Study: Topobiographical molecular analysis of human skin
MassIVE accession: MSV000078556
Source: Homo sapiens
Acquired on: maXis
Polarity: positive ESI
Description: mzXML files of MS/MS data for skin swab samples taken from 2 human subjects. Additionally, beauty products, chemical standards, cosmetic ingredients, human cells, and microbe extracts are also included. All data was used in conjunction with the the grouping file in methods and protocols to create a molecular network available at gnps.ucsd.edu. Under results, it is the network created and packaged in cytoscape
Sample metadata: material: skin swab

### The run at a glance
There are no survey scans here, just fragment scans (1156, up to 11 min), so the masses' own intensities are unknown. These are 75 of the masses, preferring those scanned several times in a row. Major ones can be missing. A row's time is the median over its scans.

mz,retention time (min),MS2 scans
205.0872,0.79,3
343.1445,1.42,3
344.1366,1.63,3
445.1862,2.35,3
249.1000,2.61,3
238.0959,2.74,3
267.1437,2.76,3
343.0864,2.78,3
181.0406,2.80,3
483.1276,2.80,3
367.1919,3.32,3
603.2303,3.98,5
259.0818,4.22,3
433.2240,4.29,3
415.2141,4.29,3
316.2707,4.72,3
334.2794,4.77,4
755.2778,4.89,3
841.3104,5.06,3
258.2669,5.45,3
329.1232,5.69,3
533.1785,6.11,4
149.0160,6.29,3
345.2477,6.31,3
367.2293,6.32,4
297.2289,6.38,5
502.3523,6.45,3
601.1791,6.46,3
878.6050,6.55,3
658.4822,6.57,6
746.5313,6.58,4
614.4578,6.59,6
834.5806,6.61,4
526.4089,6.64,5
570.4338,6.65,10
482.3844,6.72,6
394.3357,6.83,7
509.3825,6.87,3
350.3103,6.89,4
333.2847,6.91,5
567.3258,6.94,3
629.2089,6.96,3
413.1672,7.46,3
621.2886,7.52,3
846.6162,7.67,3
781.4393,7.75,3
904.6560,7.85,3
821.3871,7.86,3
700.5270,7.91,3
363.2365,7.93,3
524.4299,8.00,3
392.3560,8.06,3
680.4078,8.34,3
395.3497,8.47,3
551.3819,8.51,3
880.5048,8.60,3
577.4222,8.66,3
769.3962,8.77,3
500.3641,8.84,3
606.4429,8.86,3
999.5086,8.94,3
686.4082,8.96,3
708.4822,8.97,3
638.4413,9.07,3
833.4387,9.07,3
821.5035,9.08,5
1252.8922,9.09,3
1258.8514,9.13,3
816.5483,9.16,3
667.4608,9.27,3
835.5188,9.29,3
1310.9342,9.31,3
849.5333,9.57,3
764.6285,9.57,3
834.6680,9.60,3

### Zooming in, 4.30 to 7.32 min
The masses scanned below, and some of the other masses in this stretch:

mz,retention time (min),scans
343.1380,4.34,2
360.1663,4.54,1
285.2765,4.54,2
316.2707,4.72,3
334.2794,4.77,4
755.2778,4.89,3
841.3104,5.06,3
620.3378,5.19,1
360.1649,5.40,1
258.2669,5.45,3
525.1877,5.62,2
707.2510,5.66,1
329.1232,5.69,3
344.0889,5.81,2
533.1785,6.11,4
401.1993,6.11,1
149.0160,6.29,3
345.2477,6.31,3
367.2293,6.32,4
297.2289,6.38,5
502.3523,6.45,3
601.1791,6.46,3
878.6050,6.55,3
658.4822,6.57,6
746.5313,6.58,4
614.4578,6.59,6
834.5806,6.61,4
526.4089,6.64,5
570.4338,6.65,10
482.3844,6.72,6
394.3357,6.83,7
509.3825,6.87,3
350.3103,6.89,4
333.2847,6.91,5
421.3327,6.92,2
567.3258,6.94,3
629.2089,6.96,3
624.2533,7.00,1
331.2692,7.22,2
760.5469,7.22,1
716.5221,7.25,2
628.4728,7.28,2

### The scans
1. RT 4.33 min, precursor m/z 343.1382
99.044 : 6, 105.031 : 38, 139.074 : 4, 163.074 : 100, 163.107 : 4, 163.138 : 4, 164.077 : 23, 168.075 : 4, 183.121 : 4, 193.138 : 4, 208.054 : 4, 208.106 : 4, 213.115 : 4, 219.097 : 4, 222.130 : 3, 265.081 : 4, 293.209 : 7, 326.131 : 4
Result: Tentative composition C16H23O8+. Another ion of the same compound would help confirm this. Confidence 0.57.
Peak assignments: 163.074 = C10H11O2+; 105.031 = C7H5O+; 99.044 = C5H7O2+

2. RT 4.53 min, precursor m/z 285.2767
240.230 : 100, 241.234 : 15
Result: Tentative composition C18H37O2+. A better scan would help confirm this.

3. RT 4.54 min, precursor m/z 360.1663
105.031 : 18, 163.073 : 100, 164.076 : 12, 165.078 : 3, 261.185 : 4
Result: Tentative composition C16H26NO8+. A better scan would help confirm this. Confidence 0.61.
Peak assignments: 163.073 = C10H11O2+; 105.031 = C7H5O+

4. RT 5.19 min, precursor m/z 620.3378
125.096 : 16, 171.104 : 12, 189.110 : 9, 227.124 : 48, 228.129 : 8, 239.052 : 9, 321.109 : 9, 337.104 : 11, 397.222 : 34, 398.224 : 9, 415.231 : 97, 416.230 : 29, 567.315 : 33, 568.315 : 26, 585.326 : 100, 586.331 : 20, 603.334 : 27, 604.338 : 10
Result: Tentative composition C30H51O13+. The selected precursor is its M+1 isotope peak.

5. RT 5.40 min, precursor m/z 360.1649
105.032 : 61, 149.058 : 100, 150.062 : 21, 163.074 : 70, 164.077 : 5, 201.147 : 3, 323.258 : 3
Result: Tentative composition C16H26NO8+. Confidence 0.61.
Peak assignments: 163.074 = C10H11O2+; 149.058 = C9H9O2+; 105.032 = C7H5O+

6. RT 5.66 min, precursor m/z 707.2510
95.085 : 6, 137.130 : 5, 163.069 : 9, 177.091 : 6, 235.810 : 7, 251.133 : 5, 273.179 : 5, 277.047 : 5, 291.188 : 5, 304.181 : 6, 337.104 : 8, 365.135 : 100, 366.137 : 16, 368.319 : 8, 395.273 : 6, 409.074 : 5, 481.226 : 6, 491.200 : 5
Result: Tentative composition C32H44NaO16+. Confidence 0.63.
Peak assignments: 291.188 = C16H28NaO3+; 273.179 = C16H26NaO2+; 177.091 = C11H13O2+; 95.085 = C7H11+

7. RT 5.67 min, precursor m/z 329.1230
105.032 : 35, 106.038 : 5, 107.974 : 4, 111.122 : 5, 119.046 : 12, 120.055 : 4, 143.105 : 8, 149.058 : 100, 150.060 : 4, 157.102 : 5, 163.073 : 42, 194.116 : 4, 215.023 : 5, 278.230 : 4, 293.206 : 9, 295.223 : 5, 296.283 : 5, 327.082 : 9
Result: Tentative composition C16H17N4O4+. Confidence 0.58.
Peak assignments: 149.058 = C9H9O2+; 120.055 = C6H6N3+; 119.046 = C3H7N2O3+; 106.038 = C5H4N3+

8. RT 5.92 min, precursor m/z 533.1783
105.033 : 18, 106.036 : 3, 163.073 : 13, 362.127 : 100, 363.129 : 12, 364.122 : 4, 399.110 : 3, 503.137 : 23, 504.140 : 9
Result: Tentative composition C30H29O9+. Another ion of the same compound would help confirm this. Confidence 0.63.
Peak assignments: 503.137 = C28H23O9+ (loss of C2H6); 163.073 = C10H11O2+; 105.033 = C7H5O+

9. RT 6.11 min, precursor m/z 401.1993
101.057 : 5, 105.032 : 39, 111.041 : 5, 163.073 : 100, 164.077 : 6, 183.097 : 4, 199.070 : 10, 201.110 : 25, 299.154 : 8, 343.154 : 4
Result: Ion C23H29O6+, likely [M+H]+ of C23H28O6; structure open. Confidence 0.75. Class: Benzene and substituted derivatives. A better scan would help confirm this.
Peak assignments: 201.110 = C10H17O4+; 163.073 = C10H11O2+; 105.032 = C7H5O+
Chance of each structure for C23H28O6 [M+H]+: 2-[2-(2-benzoyloxypropoxy)propoxy]propyl benzoate, CC(COC(=O)c1ccccc1)OCC(C)OCC(C)OC(=O)c1ccccc1 (0.39); 3-[3-(3-benzoyloxypropoxy)propoxy]propyl benzoate, O=C(OCCCOCCCOCCCOC(=O)c1ccccc1)c1ccccc1 (0.13); not listed (0.48)

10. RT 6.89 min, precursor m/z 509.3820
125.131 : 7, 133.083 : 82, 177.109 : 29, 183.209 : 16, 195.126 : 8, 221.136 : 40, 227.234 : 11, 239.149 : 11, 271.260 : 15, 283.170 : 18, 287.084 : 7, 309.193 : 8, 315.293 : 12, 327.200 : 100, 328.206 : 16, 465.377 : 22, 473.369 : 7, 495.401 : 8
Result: Tentative composition C30H53O6+. A better scan would help confirm this. Some main peaks are unassigned, so the spectrum may be mixed.

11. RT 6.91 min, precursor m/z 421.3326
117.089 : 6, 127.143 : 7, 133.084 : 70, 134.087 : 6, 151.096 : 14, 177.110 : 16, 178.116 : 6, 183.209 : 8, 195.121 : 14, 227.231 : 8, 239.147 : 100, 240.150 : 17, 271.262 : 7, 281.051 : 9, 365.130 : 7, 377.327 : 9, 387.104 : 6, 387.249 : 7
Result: Tentative composition C26H45O4+. A better scan would help confirm this.

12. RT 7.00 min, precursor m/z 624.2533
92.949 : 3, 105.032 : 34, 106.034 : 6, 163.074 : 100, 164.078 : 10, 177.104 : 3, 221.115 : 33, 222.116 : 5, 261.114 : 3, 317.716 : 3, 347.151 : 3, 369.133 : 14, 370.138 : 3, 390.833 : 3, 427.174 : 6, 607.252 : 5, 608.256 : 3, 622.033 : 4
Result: Tentative composition C26H42NO16+. A better scan would help confirm this. Confidence 0.69.
Peak assignments: 369.133 = C14H25O11+; 221.115 = C13H17O3+; 163.074 = C10H11O2+; 105.032 = C7H5O+

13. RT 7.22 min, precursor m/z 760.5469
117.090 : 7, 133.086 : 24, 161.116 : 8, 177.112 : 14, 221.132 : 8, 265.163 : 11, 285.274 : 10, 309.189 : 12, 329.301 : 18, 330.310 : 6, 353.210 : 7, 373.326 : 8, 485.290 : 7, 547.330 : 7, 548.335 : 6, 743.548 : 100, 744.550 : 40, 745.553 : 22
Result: Tentative composition C37H78NO14+.

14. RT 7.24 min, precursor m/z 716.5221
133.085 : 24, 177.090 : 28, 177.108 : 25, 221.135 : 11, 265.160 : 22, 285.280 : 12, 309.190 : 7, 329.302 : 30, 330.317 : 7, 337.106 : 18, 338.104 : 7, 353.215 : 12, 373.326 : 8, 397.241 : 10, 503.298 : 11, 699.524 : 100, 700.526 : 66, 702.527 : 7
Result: Tentative composition C35H74NO13+.

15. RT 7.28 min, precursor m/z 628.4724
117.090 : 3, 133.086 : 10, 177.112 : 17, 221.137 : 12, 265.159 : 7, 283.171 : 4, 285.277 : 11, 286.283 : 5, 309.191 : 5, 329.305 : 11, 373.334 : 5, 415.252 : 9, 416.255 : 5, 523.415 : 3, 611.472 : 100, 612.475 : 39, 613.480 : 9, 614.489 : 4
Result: Tentative composition C34H66N3O5S+. Confidence 0.50.
Peak assignments: 416.255 = C20H38N3O4S+; 415.252 = C22H39O5S+; 329.305 = C20H41O3+; 286.283 = C16H36N3O+; 285.277 = C18H37O2+
Chance of each structure for C34H65N3O5S [M+H]+: Squalamine, CC(C)C(CCC(C)C1CCC2C3C(O)CC4CC(NCCCNCCCCN)CCC4(C)C3CCC12C)OS(=O)(=O)O (0.36); not listed (0.64)

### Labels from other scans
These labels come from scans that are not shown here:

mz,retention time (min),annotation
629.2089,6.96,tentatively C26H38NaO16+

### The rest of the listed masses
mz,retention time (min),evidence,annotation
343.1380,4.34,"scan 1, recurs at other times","tentatively C16H23O8+ (perhaps background, or a peak's tail)"
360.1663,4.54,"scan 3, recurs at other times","tentatively C16H26NO8+ (perhaps background, or a peak's tail)"
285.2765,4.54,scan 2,tentatively C18H37O2+
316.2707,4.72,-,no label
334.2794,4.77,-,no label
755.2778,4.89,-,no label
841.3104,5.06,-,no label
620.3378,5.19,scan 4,perhaps an isotope peak of C30H51O13+
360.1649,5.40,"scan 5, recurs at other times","tentatively C16H26NO8+ (perhaps background, or a peak's tail)"
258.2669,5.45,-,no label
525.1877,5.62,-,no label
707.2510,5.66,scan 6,tentatively C32H44NaO16+
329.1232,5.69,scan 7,tentatively C16H17N4O4+
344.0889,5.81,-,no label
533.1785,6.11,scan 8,tentatively C30H29O9+
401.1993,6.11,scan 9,probably C23H28O6 [M+H]+
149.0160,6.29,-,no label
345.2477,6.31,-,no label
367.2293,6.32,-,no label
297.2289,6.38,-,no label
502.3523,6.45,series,"likely an ethoxylated polymer, in a series with steps of C2H4O"
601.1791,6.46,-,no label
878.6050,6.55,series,"likely an ethoxylated polymer, in a series with steps of C2H4O"
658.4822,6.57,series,"likely an ethoxylated polymer, in a series with steps of C2H4O"
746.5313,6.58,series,"likely an ethoxylated polymer, in a series with steps of C2H4O"
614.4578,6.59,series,"likely an ethoxylated polymer, in a series with steps of C2H4O"
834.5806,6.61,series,"likely an ethoxylated polymer, in a series with steps of C2H4O"
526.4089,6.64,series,"likely an ethoxylated polymer, in a series with steps of C2H4O"
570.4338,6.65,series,"likely an ethoxylated polymer, in a series with steps of C2H4O"
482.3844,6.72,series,"likely an ethoxylated polymer, in a series with steps of C2H4O"
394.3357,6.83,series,"likely an ethoxylated polymer, in a series with steps of C2H4O"
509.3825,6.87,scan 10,"tentatively C30H53O6+ (the spectrum may be mixed), in a PEG-type series, so probably a contaminant"
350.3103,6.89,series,"likely an ethoxylated polymer, in a series with steps of C2H4O"
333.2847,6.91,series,"likely an ethoxylated polymer, in a series with steps of C2H4O"
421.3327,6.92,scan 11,"tentatively C26H45O4+, in a PEG-type series, so probably a contaminant"
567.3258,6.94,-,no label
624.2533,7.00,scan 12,tentatively C26H42NO16+
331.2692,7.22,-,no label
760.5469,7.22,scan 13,"tentatively C37H78NO14+, in a PEG-type series, so probably a contaminant"
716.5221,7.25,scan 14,"tentatively C35H74NO13+, in a PEG-type series, so probably a contaminant"
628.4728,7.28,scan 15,tentatively C34H66N3O5S+